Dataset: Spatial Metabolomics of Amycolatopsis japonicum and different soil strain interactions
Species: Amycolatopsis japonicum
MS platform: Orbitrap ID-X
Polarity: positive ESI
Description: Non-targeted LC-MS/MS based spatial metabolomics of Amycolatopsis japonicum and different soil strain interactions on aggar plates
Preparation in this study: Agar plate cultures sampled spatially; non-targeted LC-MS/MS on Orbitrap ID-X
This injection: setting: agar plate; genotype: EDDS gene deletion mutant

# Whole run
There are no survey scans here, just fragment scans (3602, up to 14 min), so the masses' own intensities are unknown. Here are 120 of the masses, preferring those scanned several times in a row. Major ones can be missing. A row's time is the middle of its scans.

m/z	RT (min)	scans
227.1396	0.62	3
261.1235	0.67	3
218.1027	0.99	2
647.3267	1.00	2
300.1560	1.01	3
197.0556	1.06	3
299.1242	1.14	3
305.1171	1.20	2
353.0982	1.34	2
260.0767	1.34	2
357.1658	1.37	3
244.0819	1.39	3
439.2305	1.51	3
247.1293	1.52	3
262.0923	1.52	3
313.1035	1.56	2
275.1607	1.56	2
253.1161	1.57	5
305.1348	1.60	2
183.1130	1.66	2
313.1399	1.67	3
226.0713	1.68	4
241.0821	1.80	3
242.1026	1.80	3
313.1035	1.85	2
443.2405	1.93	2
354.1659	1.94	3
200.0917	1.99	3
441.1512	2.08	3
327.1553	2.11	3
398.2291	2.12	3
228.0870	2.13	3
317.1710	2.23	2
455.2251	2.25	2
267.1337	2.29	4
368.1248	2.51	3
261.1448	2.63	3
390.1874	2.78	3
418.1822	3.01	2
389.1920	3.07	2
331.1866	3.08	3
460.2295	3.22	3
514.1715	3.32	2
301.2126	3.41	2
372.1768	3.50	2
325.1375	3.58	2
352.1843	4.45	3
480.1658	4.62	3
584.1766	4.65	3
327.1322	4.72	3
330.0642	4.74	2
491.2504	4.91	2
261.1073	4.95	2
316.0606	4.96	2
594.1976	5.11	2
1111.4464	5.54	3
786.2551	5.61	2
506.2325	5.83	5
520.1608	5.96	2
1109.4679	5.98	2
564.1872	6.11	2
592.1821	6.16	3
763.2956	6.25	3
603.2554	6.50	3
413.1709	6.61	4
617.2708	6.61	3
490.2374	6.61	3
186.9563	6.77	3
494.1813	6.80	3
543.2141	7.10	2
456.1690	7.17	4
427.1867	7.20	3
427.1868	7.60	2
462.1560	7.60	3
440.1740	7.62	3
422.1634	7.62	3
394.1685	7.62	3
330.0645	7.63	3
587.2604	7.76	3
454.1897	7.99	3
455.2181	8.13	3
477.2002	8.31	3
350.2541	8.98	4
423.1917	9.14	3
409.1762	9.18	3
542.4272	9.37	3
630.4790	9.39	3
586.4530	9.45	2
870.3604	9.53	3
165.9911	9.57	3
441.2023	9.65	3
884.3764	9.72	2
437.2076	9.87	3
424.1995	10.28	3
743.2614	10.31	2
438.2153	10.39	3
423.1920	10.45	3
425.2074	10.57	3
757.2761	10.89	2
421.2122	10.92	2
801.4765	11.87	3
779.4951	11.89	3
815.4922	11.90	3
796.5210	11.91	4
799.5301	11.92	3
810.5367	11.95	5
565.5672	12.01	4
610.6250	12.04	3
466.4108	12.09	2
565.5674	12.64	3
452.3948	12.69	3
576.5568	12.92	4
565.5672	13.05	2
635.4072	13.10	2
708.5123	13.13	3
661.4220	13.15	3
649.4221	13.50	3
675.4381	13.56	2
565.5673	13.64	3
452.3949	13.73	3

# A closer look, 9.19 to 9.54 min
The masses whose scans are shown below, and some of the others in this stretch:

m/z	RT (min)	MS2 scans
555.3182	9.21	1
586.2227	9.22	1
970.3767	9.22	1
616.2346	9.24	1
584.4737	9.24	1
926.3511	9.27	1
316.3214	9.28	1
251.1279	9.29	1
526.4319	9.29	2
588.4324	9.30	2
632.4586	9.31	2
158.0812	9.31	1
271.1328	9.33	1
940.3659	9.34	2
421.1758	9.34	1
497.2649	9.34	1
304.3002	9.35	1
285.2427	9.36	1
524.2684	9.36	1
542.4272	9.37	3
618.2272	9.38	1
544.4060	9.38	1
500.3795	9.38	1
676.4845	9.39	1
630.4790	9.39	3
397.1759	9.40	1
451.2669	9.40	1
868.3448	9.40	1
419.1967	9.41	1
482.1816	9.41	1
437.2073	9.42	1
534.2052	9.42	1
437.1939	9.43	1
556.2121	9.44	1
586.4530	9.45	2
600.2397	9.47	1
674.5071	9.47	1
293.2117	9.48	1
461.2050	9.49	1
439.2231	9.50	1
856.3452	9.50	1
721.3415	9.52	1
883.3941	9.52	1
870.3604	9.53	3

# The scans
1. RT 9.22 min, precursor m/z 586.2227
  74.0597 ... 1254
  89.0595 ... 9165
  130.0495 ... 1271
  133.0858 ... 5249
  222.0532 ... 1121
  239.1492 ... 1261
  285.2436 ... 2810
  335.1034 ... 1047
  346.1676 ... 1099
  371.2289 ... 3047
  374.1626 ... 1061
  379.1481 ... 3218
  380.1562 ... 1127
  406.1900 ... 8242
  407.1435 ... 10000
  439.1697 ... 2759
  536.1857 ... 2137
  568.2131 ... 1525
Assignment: Level 4: C27H29F2N7O6 | [M+H]+.
Peaks:
  568.2131 C27H28F2N7O5+ (loss of H2O)
  536.1857 C26H24F2N7O4+
  439.1697 C22H21F2N6O2+ (loss of C5H9NO4)
  407.1435 C21H17F2N6O+ (loss of C6H13NO5)
  379.1481 C20H17F2N6+
  239.1492 C10H23O6+
  130.0495 C5H8NO3+
  74.0597 C3H8NO+

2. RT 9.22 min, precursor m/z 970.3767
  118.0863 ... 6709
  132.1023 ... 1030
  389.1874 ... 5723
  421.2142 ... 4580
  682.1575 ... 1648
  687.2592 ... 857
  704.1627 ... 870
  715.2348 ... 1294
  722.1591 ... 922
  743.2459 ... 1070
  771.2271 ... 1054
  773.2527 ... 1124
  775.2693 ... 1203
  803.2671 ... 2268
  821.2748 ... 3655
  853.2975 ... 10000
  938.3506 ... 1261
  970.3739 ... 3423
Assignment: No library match. No confident formula. Precursor loses CH4O to 938.3506. Low-mass fragments fit 132.1023 C6H14NO2+, 118.0863 C5H12NO2+.

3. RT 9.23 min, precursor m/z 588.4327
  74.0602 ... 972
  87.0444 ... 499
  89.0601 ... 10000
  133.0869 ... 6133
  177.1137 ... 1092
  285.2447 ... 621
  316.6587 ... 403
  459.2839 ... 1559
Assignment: C28H62NO11+; most likely C28H58O11 as [M+NH4]+. No structure assigned. Estimated probability 0.96. Likely class: Organooxygen compounds.
Peaks:
  89.0601 C4H9O2+
  87.0444 C4H7O2+
Candidates for C28H58O11 [M+NH4]+, with the chance of each:
  CCCCCCCCOCCOCCOCCOCCOCCOCCOCCOCCOCCOCCO: 35%
  CCCCC(CC)COCCOCCOCCOCCOCCOCCOCCOCCOCCOCCO: 7%
  not listed: 58%

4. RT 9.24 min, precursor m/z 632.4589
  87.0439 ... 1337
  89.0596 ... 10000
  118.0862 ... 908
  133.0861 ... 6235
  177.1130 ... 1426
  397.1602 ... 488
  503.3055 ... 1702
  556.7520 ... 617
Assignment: [M+NH4]+ of C30H62O12; best candidate, uncertain: CCCCCCCCOCCOCCOCCOCCOCCOCCOCCOCCOCCOCCOCCO. Estimated probability 0.60.
Peaks:
  503.3055 C22H47O12+ (loss of C8H19N)
  177.1130 C8H17O4+
  133.0861 C6H13O3+
  89.0596 C4H9O2+
  87.0439 C4H7O2+
Candidates for C30H62O12 [M+NH4]+, with the chance of each:
  CCCCCCCCOCCOCCOCCOCCOCCOCCOCCOCCOCCOCCOCCO: 60%
  not listed: 40%

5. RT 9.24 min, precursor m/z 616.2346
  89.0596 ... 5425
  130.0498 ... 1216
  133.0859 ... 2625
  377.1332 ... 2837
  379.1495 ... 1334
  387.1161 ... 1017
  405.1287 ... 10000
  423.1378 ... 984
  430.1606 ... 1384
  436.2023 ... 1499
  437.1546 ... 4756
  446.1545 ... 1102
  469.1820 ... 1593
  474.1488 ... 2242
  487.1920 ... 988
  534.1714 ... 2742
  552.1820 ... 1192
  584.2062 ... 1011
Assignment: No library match. No confident formula. Low-mass fragments fit 133.0859 C6H13O3+, 130.0498 C5H8NO3+, 89.0596 C4H9O2+.

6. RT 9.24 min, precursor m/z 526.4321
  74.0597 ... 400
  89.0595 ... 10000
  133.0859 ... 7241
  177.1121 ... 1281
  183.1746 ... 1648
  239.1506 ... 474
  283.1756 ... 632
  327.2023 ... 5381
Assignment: C27H60NO8+; most likely C27H56O8 as [M+NH4]+. No structure assigned. Estimated probability 0.98. Likely class: Organooxygen compounds.
Peaks:
  327.2023 C14H31O8+ (loss of C13H29N)
  283.1756 C12H27O7+
  183.1746 C12H23O+
Candidates for C27H56O8 [M+NH4]+, with the chance of each:
  CCCCCCCCCCCCCOCCOCCOCCOCCOCCOCCOCCO: 19%
  CCCCCCCCCCCC(C)OCCOCCOCCOCCOCCOCCOCCO (in silico): 10%
  not listed: 71%

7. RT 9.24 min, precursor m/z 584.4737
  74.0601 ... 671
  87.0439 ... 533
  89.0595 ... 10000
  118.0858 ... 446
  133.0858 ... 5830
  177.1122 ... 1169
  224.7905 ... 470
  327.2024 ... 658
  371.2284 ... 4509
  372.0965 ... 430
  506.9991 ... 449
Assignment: Tentatively CCCCCCCCCCCCCCOCCOCCOCCOCCOCCOCCOCCOCCO or a related isomer (C30H62O9, [M+NH4]+). Estimated probability 0.59. Likely class: Organooxygen compounds.
Peaks:
  371.2284 C16H35O9+
  177.1122 C8H17O4+
  133.0858 C6H13O3+
  89.0595 C4H9O2+
  87.0439 C4H7O2+

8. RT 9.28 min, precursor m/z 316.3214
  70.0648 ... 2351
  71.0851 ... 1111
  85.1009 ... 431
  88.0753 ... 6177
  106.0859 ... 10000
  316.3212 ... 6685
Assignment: Composition C19H42NO2+; not identified further. Estimated probability 1.00.
Peaks:
  316.3212 C19H42NO2+ precursor
  85.1009 C6H13+
  71.0851 C5H11+

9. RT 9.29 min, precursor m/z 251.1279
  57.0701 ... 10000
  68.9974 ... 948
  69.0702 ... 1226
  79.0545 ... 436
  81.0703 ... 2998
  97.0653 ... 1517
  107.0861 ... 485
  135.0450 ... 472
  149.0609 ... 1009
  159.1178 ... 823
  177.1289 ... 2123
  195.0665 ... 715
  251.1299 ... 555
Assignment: C14H19O4+; most likely C14H18O4 as [M+H]+. No structure assigned. Estimated probability 0.99.
Peaks:
  251.1299 C14H19O4+ precursor
  107.0861 C8H11+ (loss of C6H8O4)
  97.0653 C6H9O+ (loss of C8H10O3)
  81.0703 C6H9+ (loss of C8H10O4)
  79.0545 C6H7+ (loss of C8H12O4)
  69.0702 C5H9+ (loss of C9H10O4)
  68.9974 C3HO2+ (loss of C11H18O2)
  57.0701 C4H9+ (loss of C10H10O4)
Candidates for C14H18O4 [M+H]+, with the chance of each:
  3,6-ditert-butylfuro[3,2-b]furan-2,5-dione, CC(C)(C)C1=C2OC(=O)C(C(C)(C)C)=C2OC1=O: 10%
  1,4-ditert-butylfuro[3,4-c]furan-3,6-dione, CC(C)(C)C1=C2C(=O)OC(C(C)(C)C)=C2C(=O)O1: 7%
  C=CC1(C)COC(=O)C12OC(C(C)CC)=CC2=O: 6%
  not listed: 77%

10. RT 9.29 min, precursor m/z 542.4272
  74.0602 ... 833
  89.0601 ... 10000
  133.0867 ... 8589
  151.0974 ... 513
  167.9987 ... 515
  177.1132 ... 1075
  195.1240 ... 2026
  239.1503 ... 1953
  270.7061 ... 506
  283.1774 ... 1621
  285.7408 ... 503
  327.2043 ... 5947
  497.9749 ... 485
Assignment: C27H60NO9+; most likely C27H56O9 as [M+NH4]+. No structure assigned. Estimated probability 0.83.
Peaks:
  283.1774 C15H25NO4+•
  133.0867 C6H13O3+
  89.0601 C4H9O2+
Candidates for C27H56O9 [M+NH4]+, with the chance of each:
  CCCCCCCCCCCOCCOCCOCCOCCOCCOCCOCCOCCO: 14%
  not listed: 86%

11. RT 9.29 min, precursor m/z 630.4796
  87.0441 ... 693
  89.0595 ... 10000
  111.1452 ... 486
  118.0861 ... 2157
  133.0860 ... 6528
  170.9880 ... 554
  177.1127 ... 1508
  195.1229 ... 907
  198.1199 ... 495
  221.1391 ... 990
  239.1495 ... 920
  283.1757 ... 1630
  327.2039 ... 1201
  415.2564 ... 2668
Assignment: Tentative composition C31H68NO11+. Estimated probability 0.82.
Peaks:
  327.2039 C17H29NO5+•
  283.1757 C12H27O7+
  239.1495 C10H23O6+
  221.1391 C10H21O5+
  195.1229 C8H19O5+
  177.1127 C8H17O4+
  133.0860 C6H13O3+
  89.0595 C4H9O2+
  87.0441 C4H7O2+

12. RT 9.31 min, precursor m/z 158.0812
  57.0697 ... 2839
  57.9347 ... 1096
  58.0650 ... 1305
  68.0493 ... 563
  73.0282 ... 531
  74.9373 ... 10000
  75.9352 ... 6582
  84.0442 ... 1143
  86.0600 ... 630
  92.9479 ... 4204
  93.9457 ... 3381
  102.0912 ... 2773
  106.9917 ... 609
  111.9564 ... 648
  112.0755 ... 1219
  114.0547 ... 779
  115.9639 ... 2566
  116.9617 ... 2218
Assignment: Tentative composition C7H12NO3+. Some main peaks are unassigned, so the spectrum may be mixed.

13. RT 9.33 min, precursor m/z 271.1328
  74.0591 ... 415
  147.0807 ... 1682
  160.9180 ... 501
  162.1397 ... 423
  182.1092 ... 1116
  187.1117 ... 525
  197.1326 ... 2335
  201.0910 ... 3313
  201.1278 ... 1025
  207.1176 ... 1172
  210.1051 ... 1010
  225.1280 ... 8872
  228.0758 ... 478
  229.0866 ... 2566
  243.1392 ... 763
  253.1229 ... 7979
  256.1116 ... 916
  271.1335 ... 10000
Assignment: Composition C17H19O3+; not identified further. Estimated probability 0.99.
Peaks:
  271.1335 C17H19O3+ precursor
  253.1229 C17H17O2+ (loss of H2O)
  229.0866 C14H13O3+ (loss of C3H6)
  225.1280 C16H17O+ (loss of CH2O2)
  207.1176 C16H15+ (loss of CH2O2 + H2O)
  201.1278 C14H17O+ (loss of C3H2O2)
  201.0910 C13H13O2+ (loss of C4H6O)
  197.1326 C15H17+ (loss of C2H2O3)
  187.1117 C13H15O+ (loss of C4H4O2)
  182.1092 C14H14+•
  147.0807 C10H11O+ (loss of C7H8O2)

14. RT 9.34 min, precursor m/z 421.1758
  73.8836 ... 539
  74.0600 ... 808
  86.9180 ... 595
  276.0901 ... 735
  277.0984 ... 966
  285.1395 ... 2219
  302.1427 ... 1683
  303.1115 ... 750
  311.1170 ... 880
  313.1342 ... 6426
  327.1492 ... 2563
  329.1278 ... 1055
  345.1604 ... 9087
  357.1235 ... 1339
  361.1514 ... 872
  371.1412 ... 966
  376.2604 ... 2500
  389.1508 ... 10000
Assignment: Tentative composition C24H25N2O5+. Estimated probability 0.64.
Peaks:
  389.1508 C23H21N2O4+ (loss of CH4O)
  357.1235 C22H17N2O3+
  345.1604 C22H21N2O2+ (loss of C2H4O3)
  329.1278 C21H17N2O2+ (loss of C3H8O3)
  327.1492 C22H19N2O+ (loss of C2H6O4)
  313.1342 C21H17N2O+ (loss of C3H8O4)
  311.1170 C21H15N2O+
  285.1395 C20H17N2+ (loss of C4H8O5)
  74.0600 C3H8NO+

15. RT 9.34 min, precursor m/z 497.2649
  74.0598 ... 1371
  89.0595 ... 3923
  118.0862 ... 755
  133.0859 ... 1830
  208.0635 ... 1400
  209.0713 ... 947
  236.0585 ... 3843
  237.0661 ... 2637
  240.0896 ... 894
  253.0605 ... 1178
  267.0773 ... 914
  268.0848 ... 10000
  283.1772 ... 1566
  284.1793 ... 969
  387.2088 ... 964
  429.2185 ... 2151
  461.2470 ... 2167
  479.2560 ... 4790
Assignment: Tentative composition C28H37N2O6+. Estimated probability 0.80.
Peaks:
  429.2185 C27H29N2O3+
  283.1772 C15H25NO4+•
  268.0848 C15H12N2O3+•
  267.0773 C15H11N2O3+
  253.0605 C14H9N2O3+
  237.0661 C14H9N2O2+
  236.0585 C14H8N2O2+•
  209.0713 C13H9N2O+
  208.0635 C13H8N2O+•
  118.0862 C5H12NO2+
  74.0598 C3H8NO+

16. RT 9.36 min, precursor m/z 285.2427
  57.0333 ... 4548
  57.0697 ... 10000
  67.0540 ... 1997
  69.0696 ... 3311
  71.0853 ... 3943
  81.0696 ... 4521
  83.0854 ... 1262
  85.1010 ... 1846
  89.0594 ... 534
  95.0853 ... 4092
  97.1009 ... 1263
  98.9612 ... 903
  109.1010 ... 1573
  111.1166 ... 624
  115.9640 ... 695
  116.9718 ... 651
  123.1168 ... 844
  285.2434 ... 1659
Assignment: Composition C17H33O3+; not identified further. Estimated probability 1.00. Likely class: Glycerolipids.
Peaks:
  285.2434 C17H33O3+ precursor
  123.1168 C9H15+ (loss of C8H18O3)
  111.1166 C8H15+ (loss of C9H18O3)
  109.1010 C8H13+ (loss of C9H20O3)
  97.1009 C7H13+ (loss of C10H20O3)
  95.0853 C7H11+ (loss of C10H22O3)
  85.1010 C6H13+
  83.0854 C6H11+
  81.0696 C6H9+
  71.0853 C5H11+
  69.0696 C5H9+
  67.0540 C5H7+
  57.0697 C4H9+
  57.0333 C3H5O+

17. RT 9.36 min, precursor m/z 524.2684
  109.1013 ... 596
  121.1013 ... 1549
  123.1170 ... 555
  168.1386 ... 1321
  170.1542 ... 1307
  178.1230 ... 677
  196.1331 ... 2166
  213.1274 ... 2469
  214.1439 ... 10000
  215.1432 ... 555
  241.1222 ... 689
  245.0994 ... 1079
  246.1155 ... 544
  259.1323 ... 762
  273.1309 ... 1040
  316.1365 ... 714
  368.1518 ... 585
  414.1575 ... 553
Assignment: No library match. Formula candidates: C27H42NO7S+, score 0.84. The first would be C27H41NO7S as [M+H]+. Under C27H42NO7S+: assigned ions: 414.1575 C19H28NO7S+, 368.1518 C18H26NO5S+, 316.1365 C18H22NO2S+, 273.1309 C17H21OS+, 259.1323 C16H19O3+, 246.1155 C11H20NO3S+, 245.0994 C15H17OS+, 241.1222 C16H17O2+, 215.1432 C15H19O+, 214.1439 C11H20NO3+, 213.1274 C15H17O+, 196.1331 C11H18NO2+, 178.1230 C11H16NO+, 170.1542 C10H20NO+, 168.1386 C10H18NO+, 123.1170 C9H15+, 121.1013 C9H13+, 109.1013 C8H13+.

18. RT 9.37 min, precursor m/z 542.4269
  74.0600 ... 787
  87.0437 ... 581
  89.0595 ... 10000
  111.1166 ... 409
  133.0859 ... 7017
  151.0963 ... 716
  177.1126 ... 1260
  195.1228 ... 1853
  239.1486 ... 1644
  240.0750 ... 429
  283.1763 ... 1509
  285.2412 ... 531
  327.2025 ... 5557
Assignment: C27H60NO9+; most likely C27H56O9 as [M+NH4]+. No structure assigned. Estimated probability 0.83.
Peaks:
  239.1486 C10H23O6+
  195.1228 C8H19O5+
  177.1126 C8H17O4+
  151.0963 C6H15O4+
  133.0859 C6H13O3+
  111.1166 C8H15+
  89.0595 C4H9O2+
  87.0437 C4H7O2+
Candidates for C27H56O9 [M+NH4]+, with the chance of each:
  CCCCCCCCCCCOCCOCCOCCOCCOCCOCCOCCOCCO: 14%
  not listed: 86%

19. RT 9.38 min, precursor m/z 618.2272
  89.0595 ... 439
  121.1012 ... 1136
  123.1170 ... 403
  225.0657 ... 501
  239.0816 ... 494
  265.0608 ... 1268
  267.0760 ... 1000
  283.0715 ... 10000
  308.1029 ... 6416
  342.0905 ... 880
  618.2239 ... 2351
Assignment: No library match. Formula candidates: C33H36N3O7S+, score 0.16. Low-mass fragments fit 121.1012 C9H13+.

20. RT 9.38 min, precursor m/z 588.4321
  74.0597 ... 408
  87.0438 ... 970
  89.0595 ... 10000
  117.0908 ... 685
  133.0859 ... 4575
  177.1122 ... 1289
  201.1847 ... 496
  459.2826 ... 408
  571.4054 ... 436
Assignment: C28H62NO11+; most likely C28H58O11 as [M+NH4]+. No structure assigned. Estimated probability 0.96.
Peaks:
  571.4054 C28H59O11+ (loss of NH3)
  201.1847 C12H25O2+
  177.1122 C8H17O4+
  133.0859 C6H13O3+
  117.0908 C6H13O2+
  89.0595 C4H9O2+
  87.0438 C4H7O2+
Candidates for C28H58O11 [M+NH4]+, with the chance of each:
  CCCCCCCCOCCOCCOCCOCCOCCOCCOCCOCCOCCOCCO: 35%
  CCCCC(CC)COCCOCCOCCOCCOCCOCCOCCOCCOCCOCCO: 7%
  not listed: 58%

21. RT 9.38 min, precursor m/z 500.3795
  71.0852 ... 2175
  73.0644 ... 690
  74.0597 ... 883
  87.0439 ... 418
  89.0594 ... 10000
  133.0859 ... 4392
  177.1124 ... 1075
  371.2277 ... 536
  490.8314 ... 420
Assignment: C24H54NO9+; most likely C24H50O9 as [M+NH4]+. No structure assigned. Estimated probability 0.97.
Peaks:
  371.2277 C16H35O9+ (loss of C8H19N)
  177.1124 C8H17O4+
  133.0859 C6H13O3+
  89.0594 C4H9O2+
  87.0439 C4H7O2+
  73.0644 C4H9O+
  71.0852 C5H11+

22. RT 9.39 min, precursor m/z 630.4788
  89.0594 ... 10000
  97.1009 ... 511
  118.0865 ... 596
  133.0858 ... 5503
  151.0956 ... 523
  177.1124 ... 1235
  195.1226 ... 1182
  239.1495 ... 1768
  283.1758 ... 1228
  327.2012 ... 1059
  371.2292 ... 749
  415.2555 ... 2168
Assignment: C31H68NO11+; most likely C31H64O11 as [M+NH4]+. No structure assigned. Estimated probability 0.82.
Peaks:
  327.2012 C14H31O8+
  283.1758 C12H27O7+
  239.1495 C10H23O6+
  195.1226 C8H19O5+
  177.1124 C8H17O4+
  151.0956 C6H15O4+
  133.0858 C6H13O3+
  97.1009 C7H13+
  89.0594 C4H9O2+
Candidates for C31H64O11 [M+NH4]+, with the chance of each:
  CCCCCCCCCCCOCCOCCOCCOCCOCCOCCOCCOCCOCCOCCO: 35%
  CCCCCC(CCCCC)OCCOCCOCCOCCOCCOCCOCCOCCOCCOCCO: 7%
  not listed: 58%

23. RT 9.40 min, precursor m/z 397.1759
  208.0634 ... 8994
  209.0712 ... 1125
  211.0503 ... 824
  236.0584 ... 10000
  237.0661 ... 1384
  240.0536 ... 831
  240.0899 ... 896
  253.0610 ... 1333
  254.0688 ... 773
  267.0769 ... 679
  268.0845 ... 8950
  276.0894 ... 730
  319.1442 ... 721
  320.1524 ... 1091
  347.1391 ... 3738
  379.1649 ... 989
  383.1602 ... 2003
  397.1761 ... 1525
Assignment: C22H25N2O5+; most likely C22H24N2O5 as [M+H]+. No structure assigned. Estimated probability 0.99. Likely class: Diazanaphthalenes.
Peaks:
  397.1761 C22H25N2O5+ precursor
  383.1602 C21H23N2O5+ (loss of CH2)
  379.1649 C22H23N2O4+ (loss of H2O)
  347.1391 C21H19N2O3+
  320.1524 C20H20N2O2+•
  319.1442 C20H19N2O2+ (loss of C2H6O3)
  268.0845 C15H12N2O3+•
  267.0769 C15H11N2O3+ (loss of C7H14O2)
  253.0610 C14H9N2O3+ (loss of C8H16O2)
  237.0661 C14H9N2O2+ (loss of C8H16O3)
  236.0584 C14H8N2O2+•
  211.0503 C12H7N2O2+ (loss of C10H18O3)
  209.0712 C13H9N2O+ (loss of C9H16O4)
  208.0634 C13H8N2O+•
Candidates for C22H24N2O5 [M+H]+, with the chance of each:
  Streptophenazine E, CCCCC(O)C(C(=O)OC)c1cccc2nc3c(C(=O)OC)cccc3nc12: 7%
  CCCCC(C(=O)OC)C(O)c1cccc2nc3c(C(=O)OC)cccc3nc12 (in silico): 5%
  not listed: 88%

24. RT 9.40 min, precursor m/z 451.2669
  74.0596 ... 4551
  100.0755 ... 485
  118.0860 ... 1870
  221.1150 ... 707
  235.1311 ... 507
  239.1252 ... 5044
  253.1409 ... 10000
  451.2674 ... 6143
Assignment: C23H40NaO7+; most likely C23H40O7 as [M+Na]+. No structure assigned. Estimated probability 0.90. Likely class: Carboxylic acids and derivatives.
Peaks:
  451.2674 C23H40NaO7+ precursor
  253.1409 C12H22NaO4+ (loss of C11H18O3)
  239.1252 C11H20NaO4+
  235.1311 C12H20NaO3+
  221.1150 C11H18NaO3+
Candidates for C23H40O7 [M+Na]+, with the chance of each:
  CCOC(=O)C(C)C1CCC(CC(C)OC(=O)C(C)C2CCC(CC(O)CC)O2)O1 (in silico): 21%
  not listed: 79%

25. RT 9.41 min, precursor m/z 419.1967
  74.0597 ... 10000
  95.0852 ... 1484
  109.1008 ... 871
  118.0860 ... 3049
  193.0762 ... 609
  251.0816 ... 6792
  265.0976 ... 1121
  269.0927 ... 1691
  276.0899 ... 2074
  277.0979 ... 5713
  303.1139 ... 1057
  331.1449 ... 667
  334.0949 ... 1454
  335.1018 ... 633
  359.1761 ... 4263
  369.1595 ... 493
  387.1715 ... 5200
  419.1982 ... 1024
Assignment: C25H27N2O4+; most likely C25H26N2O4 as [M+H]+. No structure assigned. Estimated probability 0.73.
Peaks:
  419.1982 C25H27N2O4+ precursor
  387.1715 C24H23N2O3+ (loss of CH4O)
  369.1595 C24H21N2O2+
  359.1761 C23H23N2O2+ (loss of C2H4O2)
  335.1018 C19H15N2O4+ (loss of C6H12)
  334.0949 C19H14N2O4+•
  331.1449 C21H19N2O2+ (loss of C4H8O2)
  277.0979 C17H13N2O2+ (loss of C8H14O2)
  276.0899 C17H12N2O2+•
  269.0927 C15H13N2O3+ (loss of C10H14O)
  265.0976 C16H13N2O2+ (loss of C9H14O2)
  251.0816 C15H11N2O2+ (loss of C10H16O2)
  193.0762 C13H9N2+
  118.0860 C5H12NO2+
  109.1008 C8H13+
  95.0852 C7H11+
  74.0597 C3H8NO+

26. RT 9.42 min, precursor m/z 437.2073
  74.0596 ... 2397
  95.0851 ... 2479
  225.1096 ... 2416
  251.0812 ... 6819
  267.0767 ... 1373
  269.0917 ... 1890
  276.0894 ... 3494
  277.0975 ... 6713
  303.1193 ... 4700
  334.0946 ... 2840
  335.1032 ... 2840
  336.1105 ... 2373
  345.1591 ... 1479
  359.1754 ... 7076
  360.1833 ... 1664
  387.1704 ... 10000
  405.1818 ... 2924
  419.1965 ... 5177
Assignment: C25H29N2O5+; most likely C25H28N2O5 as [M+H]+. No structure assigned. Estimated probability 0.95. Likely class: Diazanaphthalenes.
Peaks:
  419.1965 C25H27N2O4+ (loss of H2O)
  405.1818 C24H25N2O4+ (loss of CH4O)
  387.1704 C24H23N2O3+
  360.1833 C23H24N2O2+•
  359.1754 C23H23N2O2+ (loss of C2H6O3)
  345.1591 C22H21N2O2+ (loss of C3H8O3)
  336.1105 C19H16N2O4+•
  335.1032 C19H15N2O4+ (loss of C6H14O)
  334.0946 C19H14N2O4+•
  277.0975 C17H13N2O2+ (loss of C8H16O3)
  276.0894 C17H12N2O2+•
  269.0917 C15H13N2O3+ (loss of C10H16O2)
  267.0767 C15H11N2O3+ (loss of C10H18O2)
  251.0812 C15H11N2O2+ (loss of C10H18O3)
  95.0851 C7H11+
  74.0596 C3H8NO+

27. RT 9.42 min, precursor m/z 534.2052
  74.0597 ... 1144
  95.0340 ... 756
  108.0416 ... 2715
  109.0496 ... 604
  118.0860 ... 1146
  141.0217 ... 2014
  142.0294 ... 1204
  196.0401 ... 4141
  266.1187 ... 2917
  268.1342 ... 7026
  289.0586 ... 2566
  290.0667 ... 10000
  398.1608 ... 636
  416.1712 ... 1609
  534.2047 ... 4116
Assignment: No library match. No confident formula. Low-mass fragments fit 118.0860 C5H12NO2+, 109.0496 C3H9O4+, 74.0597 C3H8NO+.

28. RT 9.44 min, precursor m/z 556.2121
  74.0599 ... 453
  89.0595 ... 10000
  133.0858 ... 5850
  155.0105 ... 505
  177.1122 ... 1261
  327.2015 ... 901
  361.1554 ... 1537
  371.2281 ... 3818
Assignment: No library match. Formula candidates: C28H34N3O7S+, score 0.28. Low-mass fragments fit 133.0858 C6H13O3+, 89.0595 C4H9O2+.

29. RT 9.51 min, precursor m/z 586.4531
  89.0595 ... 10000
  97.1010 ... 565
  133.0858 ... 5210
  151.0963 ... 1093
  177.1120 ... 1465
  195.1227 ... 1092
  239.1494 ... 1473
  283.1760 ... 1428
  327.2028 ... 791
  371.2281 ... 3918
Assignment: C29H64NO10+; most likely C29H60O10 as [M+NH4]+. No structure assigned. Estimated probability 0.84.
Peaks:
  371.2281 C16H35O9+
  283.1760 C12H27O7+
  239.1494 C10H23O6+
  195.1227 C8H19O5+
  177.1120 C8H17O4+
  151.0963 C6H15O4+
  133.0858 C6H13O3+
  97.1010 C7H13+
  89.0595 C4H9O2+

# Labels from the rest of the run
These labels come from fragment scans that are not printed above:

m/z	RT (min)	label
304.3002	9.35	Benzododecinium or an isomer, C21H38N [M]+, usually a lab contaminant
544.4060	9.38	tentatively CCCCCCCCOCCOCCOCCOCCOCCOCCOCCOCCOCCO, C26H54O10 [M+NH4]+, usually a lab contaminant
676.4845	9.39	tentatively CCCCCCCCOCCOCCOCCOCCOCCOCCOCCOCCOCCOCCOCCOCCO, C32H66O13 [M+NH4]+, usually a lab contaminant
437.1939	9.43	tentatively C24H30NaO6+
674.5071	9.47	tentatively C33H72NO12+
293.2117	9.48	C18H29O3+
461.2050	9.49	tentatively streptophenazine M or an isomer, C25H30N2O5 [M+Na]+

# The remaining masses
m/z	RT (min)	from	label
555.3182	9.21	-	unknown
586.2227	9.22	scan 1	probably C27H29F2N7O6 [M+H]+
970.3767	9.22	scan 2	unknown
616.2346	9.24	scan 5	unknown
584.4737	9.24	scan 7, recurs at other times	tentatively CCCCCCCCCCCCCCOCCOCCOCCOCCOCCOCCOCCOCCO or an isomer, C30H62O9 [M+NH4]+, usually a lab contaminant (perhaps background, or a peak's tail)
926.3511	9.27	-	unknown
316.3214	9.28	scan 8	C19H42NO2+
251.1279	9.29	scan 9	probably C14H18O4 [M+H]+
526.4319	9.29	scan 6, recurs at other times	probably C27H56O8 [M+NH4]+ (perhaps background, or a peak's tail)
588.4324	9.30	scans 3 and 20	probably C28H58O11 [M+NH4]+, in a PEG-type series, so probably a contaminant
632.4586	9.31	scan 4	tentatively CCCCCCCCOCCOCCOCCOCCOCCOCCOCCOCCOCCOCCOCCO, C30H62O12 [M+NH4]+, usually a lab contaminant
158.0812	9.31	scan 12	tentatively C7H12NO3+ (the spectrum may be mixed)
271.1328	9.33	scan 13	C17H19O3+
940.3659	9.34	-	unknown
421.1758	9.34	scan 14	tentatively C24H25N2O5+
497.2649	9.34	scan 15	tentatively C28H37N2O6+
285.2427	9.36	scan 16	C17H33O3+
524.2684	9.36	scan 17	unknown
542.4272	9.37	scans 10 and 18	probably C27H56O9 [M+NH4]+
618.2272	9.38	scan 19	unknown
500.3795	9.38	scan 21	probably C24H50O9 [M+NH4]+, in a PEG-type series, so probably a contaminant
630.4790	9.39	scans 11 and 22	probably C31H64O11 [M+NH4]+
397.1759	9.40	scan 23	probably C22H24N2O5 [M+H]+
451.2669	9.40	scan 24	probably C23H40O7 [M+Na]+
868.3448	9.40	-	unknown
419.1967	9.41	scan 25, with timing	probably [M+H-H2O]+ of the molecule that gives 437.2073 (C25H28N2O5)
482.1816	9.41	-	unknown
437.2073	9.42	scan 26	probably C25H28N2O5 [M+H]+
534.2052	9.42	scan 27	unknown
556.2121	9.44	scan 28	unknown
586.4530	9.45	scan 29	probably C29H60O10 [M+NH4]+
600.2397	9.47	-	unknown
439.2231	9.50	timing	probably [M+H]+ of the molecule that gives 461.2050 (tentatively streptophenazine M or an isomer)
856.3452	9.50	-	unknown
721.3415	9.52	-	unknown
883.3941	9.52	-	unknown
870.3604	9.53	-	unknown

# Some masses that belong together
- At 9.42 min, 2 masses probably come from one molecule, C25H28N2O5: 437.2073 [M+H]+ and 419.1967 [M+H-H2O]+.
- At 9.49 min, 2 masses probably come from one molecule, tentatively streptophenazine M or an isomer (C25H30N2O5): 461.2050 [M+Na]+ and 439.2231 [M+H]+.